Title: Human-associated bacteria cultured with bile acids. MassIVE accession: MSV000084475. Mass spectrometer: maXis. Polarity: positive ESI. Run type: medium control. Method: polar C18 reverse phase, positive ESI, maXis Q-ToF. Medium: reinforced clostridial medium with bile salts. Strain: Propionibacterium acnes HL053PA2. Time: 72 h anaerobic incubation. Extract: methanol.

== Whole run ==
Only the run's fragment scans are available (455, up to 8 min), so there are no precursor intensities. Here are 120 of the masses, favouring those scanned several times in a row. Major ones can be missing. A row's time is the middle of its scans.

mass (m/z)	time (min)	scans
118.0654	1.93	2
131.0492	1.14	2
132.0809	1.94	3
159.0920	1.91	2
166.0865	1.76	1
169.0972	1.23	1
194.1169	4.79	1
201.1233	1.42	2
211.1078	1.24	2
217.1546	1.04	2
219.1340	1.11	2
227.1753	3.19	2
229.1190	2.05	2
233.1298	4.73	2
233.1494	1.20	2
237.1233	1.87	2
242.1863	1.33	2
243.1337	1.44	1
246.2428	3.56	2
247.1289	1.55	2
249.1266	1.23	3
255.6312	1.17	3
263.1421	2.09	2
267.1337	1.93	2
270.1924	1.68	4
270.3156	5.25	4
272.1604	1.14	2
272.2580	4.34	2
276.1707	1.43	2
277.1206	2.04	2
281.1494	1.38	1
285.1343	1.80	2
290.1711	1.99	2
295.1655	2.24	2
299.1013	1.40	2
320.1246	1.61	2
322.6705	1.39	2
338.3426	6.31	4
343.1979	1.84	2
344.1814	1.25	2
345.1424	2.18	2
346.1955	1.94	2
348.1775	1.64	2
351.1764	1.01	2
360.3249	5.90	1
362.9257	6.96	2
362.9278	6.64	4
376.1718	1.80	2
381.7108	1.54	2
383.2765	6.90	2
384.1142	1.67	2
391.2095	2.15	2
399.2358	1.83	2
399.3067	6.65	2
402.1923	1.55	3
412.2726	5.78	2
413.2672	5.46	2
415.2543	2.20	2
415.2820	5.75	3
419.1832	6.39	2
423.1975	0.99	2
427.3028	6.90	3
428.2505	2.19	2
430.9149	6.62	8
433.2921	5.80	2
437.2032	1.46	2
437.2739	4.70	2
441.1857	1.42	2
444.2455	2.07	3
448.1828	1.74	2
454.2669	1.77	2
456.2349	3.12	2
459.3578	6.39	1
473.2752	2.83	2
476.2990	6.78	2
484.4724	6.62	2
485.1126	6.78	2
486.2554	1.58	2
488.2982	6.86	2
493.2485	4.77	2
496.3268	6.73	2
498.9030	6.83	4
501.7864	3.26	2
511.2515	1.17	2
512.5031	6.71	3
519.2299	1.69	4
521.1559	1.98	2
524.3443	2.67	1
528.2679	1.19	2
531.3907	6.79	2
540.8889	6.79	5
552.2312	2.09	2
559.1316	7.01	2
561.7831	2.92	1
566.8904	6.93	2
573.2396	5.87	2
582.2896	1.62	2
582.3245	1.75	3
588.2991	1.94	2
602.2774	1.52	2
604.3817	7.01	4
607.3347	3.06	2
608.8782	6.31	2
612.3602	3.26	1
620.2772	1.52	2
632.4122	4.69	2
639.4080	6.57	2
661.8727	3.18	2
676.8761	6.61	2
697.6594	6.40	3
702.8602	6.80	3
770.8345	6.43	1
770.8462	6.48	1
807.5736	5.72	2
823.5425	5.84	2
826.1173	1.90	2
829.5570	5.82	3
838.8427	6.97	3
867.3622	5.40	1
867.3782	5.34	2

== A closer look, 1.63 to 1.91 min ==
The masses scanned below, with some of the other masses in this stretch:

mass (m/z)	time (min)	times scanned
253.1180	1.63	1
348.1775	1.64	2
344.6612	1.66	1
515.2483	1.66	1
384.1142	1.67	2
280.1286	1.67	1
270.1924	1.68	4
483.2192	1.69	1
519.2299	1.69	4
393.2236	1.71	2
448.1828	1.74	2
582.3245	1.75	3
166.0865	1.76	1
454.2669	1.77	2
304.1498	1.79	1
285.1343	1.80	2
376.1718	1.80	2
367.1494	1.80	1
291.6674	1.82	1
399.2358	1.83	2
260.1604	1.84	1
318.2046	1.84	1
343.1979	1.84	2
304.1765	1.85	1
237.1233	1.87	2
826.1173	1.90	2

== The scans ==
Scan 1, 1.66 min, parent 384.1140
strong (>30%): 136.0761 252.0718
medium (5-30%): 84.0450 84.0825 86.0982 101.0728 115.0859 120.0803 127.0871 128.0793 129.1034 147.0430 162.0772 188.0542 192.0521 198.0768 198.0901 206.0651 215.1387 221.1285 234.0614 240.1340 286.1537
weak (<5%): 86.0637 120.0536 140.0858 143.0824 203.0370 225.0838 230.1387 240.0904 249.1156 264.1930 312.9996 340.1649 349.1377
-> Likely S-N6-succinyladenosine, O=C(O)CC(Nc1ncnc2c1ncn2C1OC(CO)C(O)C1O)C(=O)O (C14H17N5O8, [M+H]+). (p = 0.76).
Chance of each structure for C14H17N5O8 [M+H]+: S-N6-succinyladenosine, O=C(O)CC(Nc1ncnc2c1ncn2C1OC(CO)C(O)C1O)C(=O)O, p=0.76; none of these, p=0.24
Annotated peaks: 84.0450 C4H6NO+; 115.0859 C5H11N2O+; 120.0803 C8H10N+; 127.0871 C6H11N2O+; 136.0761 C8H10NO+; 143.0824 C6H11N2O2+; 162.0772 C7H8N5+; 192.0521 C7H6N5O2+; 206.0651 C7H12NO6+; 221.1285 C12H17N2O2+; 225.0838 C5H13N4O6+; 240.1340 C11H18N3O3+

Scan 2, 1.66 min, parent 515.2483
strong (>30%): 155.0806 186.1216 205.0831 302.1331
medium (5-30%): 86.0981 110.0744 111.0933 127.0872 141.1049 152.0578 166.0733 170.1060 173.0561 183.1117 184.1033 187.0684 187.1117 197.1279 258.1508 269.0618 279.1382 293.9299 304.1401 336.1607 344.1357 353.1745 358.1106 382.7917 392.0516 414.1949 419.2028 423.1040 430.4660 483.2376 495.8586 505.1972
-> Likely formula C21H34N6O9 ([M+H]+, ion C21H35N6O9+). This scan alone may not settle the call. (p = 0.71).
Annotated peaks: 127.0872 C6H11N2O+; 152.0578 C7H8N2O2+•; 187.1117 C13H15O+; 197.1279 C10H17N2O2+; 344.1357 C15H22NO8+; 353.1745 C20H23N3O3+•; 358.1106 C13H18N4O8+•

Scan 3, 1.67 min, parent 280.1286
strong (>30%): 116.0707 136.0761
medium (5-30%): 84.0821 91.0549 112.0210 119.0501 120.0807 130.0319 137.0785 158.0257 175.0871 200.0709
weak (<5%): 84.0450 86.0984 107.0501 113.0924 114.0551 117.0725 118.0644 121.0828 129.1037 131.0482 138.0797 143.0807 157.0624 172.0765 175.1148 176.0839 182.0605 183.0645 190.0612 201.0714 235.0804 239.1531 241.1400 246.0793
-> Ion formula probably C13H18N3O4+. (p = 0.58). Class: Carboxylic acids and derivatives.
Annotated peaks: 84.0450 C4H6NO+; 91.0549 C7H7+; 116.0707 C5H10NO2+; 120.0807 C8H10N+; 136.0761 C8H10NO+; 175.0871 C10H11N2O+; 200.0709 C12H10NO2+

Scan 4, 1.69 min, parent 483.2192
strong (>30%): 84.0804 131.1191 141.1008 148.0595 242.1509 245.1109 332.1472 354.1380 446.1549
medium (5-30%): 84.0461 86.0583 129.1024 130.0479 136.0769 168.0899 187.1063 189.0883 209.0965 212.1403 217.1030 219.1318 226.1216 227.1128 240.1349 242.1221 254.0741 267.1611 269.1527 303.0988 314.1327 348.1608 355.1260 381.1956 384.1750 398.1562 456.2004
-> Fragments with one fitting formula: 129.1024 C6H13N2O+, 84.0804 C5H10N+.

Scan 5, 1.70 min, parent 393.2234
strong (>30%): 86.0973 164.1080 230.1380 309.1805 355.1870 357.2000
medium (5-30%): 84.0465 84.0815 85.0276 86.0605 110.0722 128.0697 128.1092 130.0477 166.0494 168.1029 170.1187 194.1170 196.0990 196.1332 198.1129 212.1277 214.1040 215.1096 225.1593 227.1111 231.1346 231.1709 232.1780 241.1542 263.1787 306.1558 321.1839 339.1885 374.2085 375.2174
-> Ion formula probably C17H33N2O8+. (p = 0.80).
Annotated peaks: 84.0815 C5H10N+; 85.0276 C4H5O2+; 86.0605 C4H8NO+; 86.0973 C5H12N+; 128.0697 C6H10NO2+; 166.0494 C8H8NO3+; 194.1170 C11H16NO2+; 196.0990 C13H12N2+•; 196.1332 C11H18NO2+; 198.1129 C10H16NO3+; 212.1277 C11H18NO3+; 225.1593 C12H21N2O2+; 230.1380 C11H20NO4+; 231.1346 C10H19N2O4+; 231.1709 C11H23N2O3+; 241.1542 C12H21N2O3+; 306.1558 C13H24NO7+ (C4H9NO lost); 309.1805 C16H25N2O4+; 357.2000 C17H29N2O6+ (2 H2O lost)

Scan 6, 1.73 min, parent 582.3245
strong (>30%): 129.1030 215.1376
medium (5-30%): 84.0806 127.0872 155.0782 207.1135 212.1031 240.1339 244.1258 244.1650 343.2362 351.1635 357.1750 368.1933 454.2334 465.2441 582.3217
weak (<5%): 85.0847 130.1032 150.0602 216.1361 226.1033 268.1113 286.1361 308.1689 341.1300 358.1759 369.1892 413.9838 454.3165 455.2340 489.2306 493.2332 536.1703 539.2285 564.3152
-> Likely formula C26H43N7O8 ([M+H]+, ion C26H44N7O8+). (p = 0.80).
Chance of each structure for C26H43N7O8 [M+H]+: CC(C)C(NC(=O)C1CCCN1C(=O)C(CCCCN)NC(=O)C(CCC(N)=O)NC(=O)C1CCC(=O)N1)C(=O)O (in silico), p=0.14; none of these, p=0.86
Annotated peaks: 84.0806 C5H10N+; 127.0872 C6H11N2O+; 129.1030 C6H13N2O+; 207.1135 C11H15N2O2+; 212.1031 C9H14N3O3+; 240.1339 C11H18N3O3+; 244.1258 C5H18N5O6+; 244.1650 C11H22N3O3+; 286.1361 C7H20N5O7+; 368.1933 C16H26N5O5+; 465.2441 C21H33N6O6+; 582.3217 precursor

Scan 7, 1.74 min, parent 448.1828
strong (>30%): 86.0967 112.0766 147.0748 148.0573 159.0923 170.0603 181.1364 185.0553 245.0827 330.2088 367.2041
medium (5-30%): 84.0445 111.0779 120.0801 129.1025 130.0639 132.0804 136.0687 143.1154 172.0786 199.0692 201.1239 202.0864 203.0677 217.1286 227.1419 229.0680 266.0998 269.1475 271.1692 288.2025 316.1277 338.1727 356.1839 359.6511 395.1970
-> Ion formula probably C20H26N5O7+. This scan alone may not settle the call. (p = 0.72).
Chance of each structure for C20H25N5O7 [M+H]+: NC(=O)CCC(NC(=O)C(CC(=O)O)NC(=O)C(N)Cc1c[nH]c2ccccc12)C(=O)O, p=0.13; NC(=O)CC(NC(=O)C(CCC(=O)O)NC(=O)C(N)Cc1c[nH]c2ccccc12)C(=O)O, p=0.10; none of these, p=0.77
Annotated peaks: 84.0445 C4H6NO+; 86.0967 C5H12N+; 112.0766 C6H10NO+; 120.0801 C8H10N+; 129.1025 C6H13N2O+; 132.0804 C9H10N+; 159.0923 C10H11N2+; 170.0603 C11H8NO+; 185.0553 C7H9N2O4+; 201.1239 C9H17N2O3+; 202.0864 C12H12NO2+; 203.0677 C10H9N3O2+•; 217.1286 C8H17N4O3+; 229.0680 C8H11N3O5+•; 245.0827 C15H9N4+; 266.0998 C8H16N3O7+; 316.1277 C16H18N3O4+; 356.1839 C19H24N4O3+•

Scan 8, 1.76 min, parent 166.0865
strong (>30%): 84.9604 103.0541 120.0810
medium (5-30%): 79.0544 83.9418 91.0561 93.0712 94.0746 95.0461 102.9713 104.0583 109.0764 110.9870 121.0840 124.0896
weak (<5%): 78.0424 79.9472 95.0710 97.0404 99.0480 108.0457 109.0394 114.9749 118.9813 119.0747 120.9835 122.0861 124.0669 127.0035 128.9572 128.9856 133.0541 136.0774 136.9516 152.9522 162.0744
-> Likely Phenylalanine, NC(Cc1ccccc1)C(=O)O (C9H11NO2, [M+H]+). This scan alone may not settle the call. (p = 0.85).
Chance of each structure for C9H11NO2 [M+H]+: Phenylalanine, NC(Cc1ccccc1)C(=O)O, p=0.85; none of these, p=0.15
Annotated peaks: 79.0544 C6H7+ from *c1ccccc1; 103.0541 C8H7+ (CH5NO2 lost); 120.0810 C8H10N+ phenylalanine immonium

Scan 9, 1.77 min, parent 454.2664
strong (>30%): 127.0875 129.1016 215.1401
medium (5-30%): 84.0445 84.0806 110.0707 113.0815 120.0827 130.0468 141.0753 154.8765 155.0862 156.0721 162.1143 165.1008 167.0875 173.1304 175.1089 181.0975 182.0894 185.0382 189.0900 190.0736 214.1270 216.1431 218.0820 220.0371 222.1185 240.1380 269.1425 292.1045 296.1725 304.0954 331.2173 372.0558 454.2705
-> Likely formula C21H35N5O6 ([M+H]+, ion C21H36N5O6+). This scan alone may not settle the call. (p = 0.81).
Chance of each structure for C21H35N5O6 [M+H]+: CC(C)C(NC(=O)C1CCCN1C(=O)C(CCCCN)NC(=O)C1CCC(=O)N1)C(=O)O (in silico), p=0.18; none of these, p=0.82
Annotated peaks: 84.0445 C4H6NO+; 84.0806 C5H10N+; 110.0707 C5H8N3+; 113.0815 C4H9N4+; 127.0875 C6H11N2O+; 129.1016 C6H13N2O+; 155.0862 C12H11+; 181.0975 C9H13N2O2+; 215.1401 C10H19N2O3+; 218.0820 C12H12NO3+; 222.1185 C6H16N5O4+; 240.1380 C16H18NO+; 296.1725 C13H22N5O3+; 454.2705 precursor

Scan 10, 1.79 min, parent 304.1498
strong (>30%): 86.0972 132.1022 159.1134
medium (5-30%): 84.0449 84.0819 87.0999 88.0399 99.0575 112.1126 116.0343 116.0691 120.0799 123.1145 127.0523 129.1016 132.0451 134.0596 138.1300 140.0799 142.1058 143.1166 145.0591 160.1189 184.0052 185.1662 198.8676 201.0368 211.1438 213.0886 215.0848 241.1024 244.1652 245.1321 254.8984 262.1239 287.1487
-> Ion formula probably C12H22N3O6+. (p = 0.55).
Chance of each structure for C12H21N3O6 [M+H]+: Gly-Asp-Leu, CC(C)CC(NC(=O)C(CC(=O)O)NC(=O)CN)C(=O)O, p=0.22; Asp-Gly-Leu, CC(C)CC(NC(=O)CNC(=O)C(N)CC(=O)O)C(=O)O, p=0.06; Gly-Asp-Ile, CCC(C)C(NC(=O)C(CC(=O)O)NC(=O)CN)C(=O)O, p=0.06; Asp-Gly-Ile, CCC(C)C(NC(=O)CNC(=O)C(N)CC(=O)O)C(=O)O, p=0.06; none of these, p=0.60
Annotated peaks: 84.0449 C4H6NO+; 86.0972 C5H12N+; 88.0399 C3H6NO2+; 112.1126 C7H14N+; 116.0343 C4H6NO3+; 120.0799 C8H10N+; 129.1016 C6H13N2O+; 132.0451 C8H6NO+; 132.1022 C6H14NO2+; 134.0596 C8H8NO+; 159.1134 C7H15N2O2+; 211.1438 C11H19N2O2+ (CH3NO4 lost); 287.1487 C12H21N3O5+•

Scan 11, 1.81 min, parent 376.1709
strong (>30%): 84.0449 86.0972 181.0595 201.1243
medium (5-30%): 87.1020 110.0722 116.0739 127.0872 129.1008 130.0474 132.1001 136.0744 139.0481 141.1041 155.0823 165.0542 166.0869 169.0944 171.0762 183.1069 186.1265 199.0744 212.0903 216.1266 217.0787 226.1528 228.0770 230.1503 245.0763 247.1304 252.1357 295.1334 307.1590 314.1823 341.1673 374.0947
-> Ion formula probably C15H26N3O8+. (p = 0.58).
Chance of each structure for C15H25N3O8 [M+H]+: Glu-Asp-Leu, CC(C)CC(NC(=O)C(CC(=O)O)NC(=O)C(N)CCC(=O)O)C(=O)O, p=0.15; Glu-Asp-Ile, CCC(C)C(NC(=O)C(CC(=O)O)NC(=O)C(N)CCC(=O)O)C(=O)O, p=0.13; Leu-Asp-Glu, CC(C)CC(N)C(=O)NC(CC(=O)O)C(=O)NC(CCC(=O)O)C(=O)O, p=0.05; Asp-Ile-Glu, CCC(C)C(NC(=O)C(N)CC(=O)O)C(=O)NC(CCC(=O)O)C(=O)O, p=0.04; Asp-Leu-Glu, CC(C)CC(NC(=O)C(N)CC(=O)O)C(=O)NC(CCC(=O)O)C(=O)O, p=0.04; none of these, p=0.59
Annotated peaks: 84.0449 C4H6NO+; 86.0972 C5H12N+; 127.0872 C6H11N2O+; 155.0823 C7H11N2O2+; 165.0542 C9H9O3+; 166.0869 C9H12NO2+; 171.0762 C7H11N2O3+; 199.0744 C13H11O2+; 201.1243 C9H17N2O3+; 216.1266 C13H16N2O+•; 228.0770 C12H10N3O2+; 230.1503 C10H20N3O3+; 245.0763 C9H13N2O6+; 247.1304 C13H17N3O2+•

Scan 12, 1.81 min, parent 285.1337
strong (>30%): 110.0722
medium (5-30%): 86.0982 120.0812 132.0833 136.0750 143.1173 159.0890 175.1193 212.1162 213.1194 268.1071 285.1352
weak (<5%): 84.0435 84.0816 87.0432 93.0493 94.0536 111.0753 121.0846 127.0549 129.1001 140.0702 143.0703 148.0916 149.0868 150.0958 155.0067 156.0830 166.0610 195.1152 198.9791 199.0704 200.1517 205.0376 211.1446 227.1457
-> Likely formula C15H16N4O2 ([M+H]+, ion C15H17N4O2+). This scan alone may not settle the call. (p = 0.75).
Chance of each structure for C15H16N4O2 [M+H]+: CYCLO(-HIS-PHE), O=C1NC(Cc2cnc[nH]2)C(=O)NC1Cc1ccccc1, p=0.28; none of these, p=0.72
Annotated peaks: 84.0816 C5H10N+; 87.0432 C4H7O2+; 110.0722 C5H8N3+; 120.0812 C8H10N+; 136.0750 C8H10NO+; 268.1071 C15H14N3O2+ (NH3 lost); 285.1352 precursor

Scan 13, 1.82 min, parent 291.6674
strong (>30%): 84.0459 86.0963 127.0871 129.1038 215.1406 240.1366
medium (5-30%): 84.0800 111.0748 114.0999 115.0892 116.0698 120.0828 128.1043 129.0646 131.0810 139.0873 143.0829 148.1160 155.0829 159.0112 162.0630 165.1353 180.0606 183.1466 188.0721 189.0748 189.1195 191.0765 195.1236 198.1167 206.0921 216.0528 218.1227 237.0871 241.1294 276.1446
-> Fragments with one fitting formula: 86.0963 C5H12N+, 84.0800 C5H10N+.

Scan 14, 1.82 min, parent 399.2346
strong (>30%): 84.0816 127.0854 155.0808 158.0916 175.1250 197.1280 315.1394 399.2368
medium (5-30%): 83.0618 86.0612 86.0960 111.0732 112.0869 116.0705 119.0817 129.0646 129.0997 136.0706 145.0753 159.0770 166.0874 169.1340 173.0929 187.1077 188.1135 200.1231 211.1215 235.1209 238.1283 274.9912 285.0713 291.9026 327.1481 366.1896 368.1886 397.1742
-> [M+H]+ of C17H30N6O5; a weak lead is Pyroglutamylisoleucylarginine, CCC(C)C(NC(=O)C1CCC(=O)N1)C(=O)NC(CCCN=C(N)N)C(=O)O or something close to it. This scan alone may not settle the call. (p = 0.51).
Chance of each structure for C17H30N6O5 [M+H]+: Pyroglutamylisoleucylarginine, CCC(C)C(NC(=O)C1CCC(=O)N1)C(=O)NC(CCCN=C(N)N)C(=O)O, p=0.12; CC(C)CC(NC(=O)C1CCC(=O)N1)C(=O)NC(CCCN=C(N)N)C(=O)O, p=0.06; none of these, p=0.82
Annotated peaks: 84.0816 C5H10N+; 86.0960 C5H12N+; 112.0869 C5H10N3+; 116.0705 C5H10NO2+; 119.0817 C4H11N2O2+; 145.0753 C9H9N2+; 155.0808 C7H11N2O2+; 158.0916 C6H12N3O2+; 159.0770 C6H11N2O3+; 169.1340 C9H17N2O+; 173.0929 C7H13N2O3+; 187.1077 C8H15N2O3+; 188.1135 C6H14N5O2+; 197.1280 C10H17N2O2+; 211.1215 C11H17NO3+•; 235.1209 C13H17NO3+•; 315.1394 C11H19N6O5+ (C6H12 lost); 366.1896 C17H26N4O5+•; 399.2368 precursor

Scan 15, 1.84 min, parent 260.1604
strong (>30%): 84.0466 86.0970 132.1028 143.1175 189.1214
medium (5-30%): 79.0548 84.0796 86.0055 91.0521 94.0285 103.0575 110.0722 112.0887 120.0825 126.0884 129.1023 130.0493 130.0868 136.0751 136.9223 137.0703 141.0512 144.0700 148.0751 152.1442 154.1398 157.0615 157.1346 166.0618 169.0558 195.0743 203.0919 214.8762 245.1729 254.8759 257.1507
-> Likely formula C11H21N3O4 ([M+H]+, ion C11H22N3O4+). (p = 0.81).
Chance of each structure for C11H21N3O4 [M+H]+: Gly-Ala-Ile, CCC(C)C(NC(=O)C(C)NC(=O)CN)C(=O)O, p=0.19; Ala-Gly-Ile, CCC(C)C(NC(=O)CNC(=O)C(C)N)C(=O)O, p=0.11; Gly-Ile-Ala, CCC(C)C(NC(=O)CN)C(=O)NC(C)C(=O)O, p=0.06; none of these, p=0.64
Annotated peaks: 79.0548 C6H7+; 86.0970 C5H12N+; 94.0285 C5H4NO+; 129.1023 C6H13N2O+; 130.0493 C5H8NO3+; 130.0868 C6H12NO2+; 132.1028 C6H14NO2+; 136.0751 C8H10NO+; 137.0703 C7H9N2O+; 143.1175 C7H15N2O+; 148.0751 C9H10NO+; 152.1442 C10H18N+; 157.0615 C6H9N2O3+

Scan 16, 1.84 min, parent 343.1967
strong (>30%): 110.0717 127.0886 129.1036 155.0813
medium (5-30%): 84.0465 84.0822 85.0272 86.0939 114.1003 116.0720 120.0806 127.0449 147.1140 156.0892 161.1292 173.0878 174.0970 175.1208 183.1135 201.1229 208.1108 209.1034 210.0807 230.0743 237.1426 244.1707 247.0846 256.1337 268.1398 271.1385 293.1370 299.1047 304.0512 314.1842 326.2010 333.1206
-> Ion formula probably C15H27N4O5+. This scan alone may not settle the call.

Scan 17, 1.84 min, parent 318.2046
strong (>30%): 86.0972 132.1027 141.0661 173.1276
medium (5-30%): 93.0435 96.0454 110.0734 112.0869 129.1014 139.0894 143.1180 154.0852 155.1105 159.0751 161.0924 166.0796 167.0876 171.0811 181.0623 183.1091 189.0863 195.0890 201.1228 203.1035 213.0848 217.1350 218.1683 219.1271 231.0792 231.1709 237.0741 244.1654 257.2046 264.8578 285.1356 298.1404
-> Fragments with one fitting formula: 132.1027 C6H14NO2+, 86.0972 C5H12N+.

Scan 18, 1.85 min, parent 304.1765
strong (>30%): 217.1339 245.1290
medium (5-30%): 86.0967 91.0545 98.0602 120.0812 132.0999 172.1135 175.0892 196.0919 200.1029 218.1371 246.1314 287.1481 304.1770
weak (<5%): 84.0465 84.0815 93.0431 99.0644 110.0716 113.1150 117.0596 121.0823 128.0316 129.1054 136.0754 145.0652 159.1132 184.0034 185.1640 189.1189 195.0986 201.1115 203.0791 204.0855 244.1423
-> [M+H]+ of C15H21N5O2; probably N=C(N)NCCCC1NC(=O)C(Cc2ccccc2)NC1=O or a near isomer. (p = 0.73). Class: Carboxylic acids and derivatives.
Annotated peaks: 86.0967 C5H12N+; 91.0545 C7H7+; 98.0602 C5H8NO+; 120.0812 C8H10N+; 145.0652 C10H9O+; 217.1339 C13H17N2O+ (C2H5N3O lost); 245.1290 C14H17N2O2+ (CH5N3 lost); 304.1770 precursor

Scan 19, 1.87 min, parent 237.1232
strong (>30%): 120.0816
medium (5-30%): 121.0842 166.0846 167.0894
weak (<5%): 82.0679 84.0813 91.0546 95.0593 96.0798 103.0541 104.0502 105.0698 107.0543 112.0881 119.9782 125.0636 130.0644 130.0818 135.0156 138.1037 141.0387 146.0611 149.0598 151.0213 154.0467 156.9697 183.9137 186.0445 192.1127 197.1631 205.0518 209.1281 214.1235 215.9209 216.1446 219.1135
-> Likely formula C12H16N2O3 ([M+H]+, ion C12H17N2O3+). (p = 0.90). Class: Carboxylic acids and derivatives. This scan alone may not settle the call.
Chance of each structure for C12H16N2O3 [M+H]+: Ala-phe, CC(N)C(=O)NC(Cc1ccccc1)C(=O)O, p=0.15; none of these, p=0.85
Annotated peaks: 84.0813 C5H10N+; 120.0816 C8H10N+; 149.0598 C9H9O2+ (C3H8N2O lost)

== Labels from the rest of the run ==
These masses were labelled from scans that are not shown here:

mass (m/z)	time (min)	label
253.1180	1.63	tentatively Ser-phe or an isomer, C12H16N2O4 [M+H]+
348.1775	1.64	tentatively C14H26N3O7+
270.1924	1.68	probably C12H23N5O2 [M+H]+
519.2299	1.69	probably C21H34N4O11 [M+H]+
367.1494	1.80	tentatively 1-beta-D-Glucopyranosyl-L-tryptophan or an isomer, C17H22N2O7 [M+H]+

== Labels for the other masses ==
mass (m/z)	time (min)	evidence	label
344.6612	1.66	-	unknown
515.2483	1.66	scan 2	probably C21H34N6O9 [M+H]+
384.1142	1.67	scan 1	likely S-N6-succinyladenosine, C14H17N5O8 [M+H]+
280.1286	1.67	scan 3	tentatively C13H18N3O4+
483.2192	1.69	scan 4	unknown
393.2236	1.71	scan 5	tentatively C17H33N2O8+
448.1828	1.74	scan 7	tentatively C20H26N5O7+
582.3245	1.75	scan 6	probably C26H43N7O8 [M+H]+
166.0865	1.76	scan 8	likely Phenylalanine, C9H11NO2 [M+H]+
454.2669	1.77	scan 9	probably C21H35N5O6 [M+H]+
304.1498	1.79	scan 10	tentatively C12H22N3O6+
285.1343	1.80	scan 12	probably C15H16N4O2 [M+H]+
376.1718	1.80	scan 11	tentatively C15H26N3O8+
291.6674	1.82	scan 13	unknown
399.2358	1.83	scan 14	tentatively Pyroglutamylisoleucylarginine or an isomer, C17H30N6O5 [M+H]+
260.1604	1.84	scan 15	probably C11H21N3O4 [M+H]+
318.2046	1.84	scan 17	unknown
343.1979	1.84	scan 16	tentatively C15H27N4O5+
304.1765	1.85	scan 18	likely N=C(N)NCCCC1NC(=O)C(Cc2ccccc2)NC1=O or an isomer, C15H21N5O2 [M+H]+
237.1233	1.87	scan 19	probably C12H16N2O3 [M+H]+
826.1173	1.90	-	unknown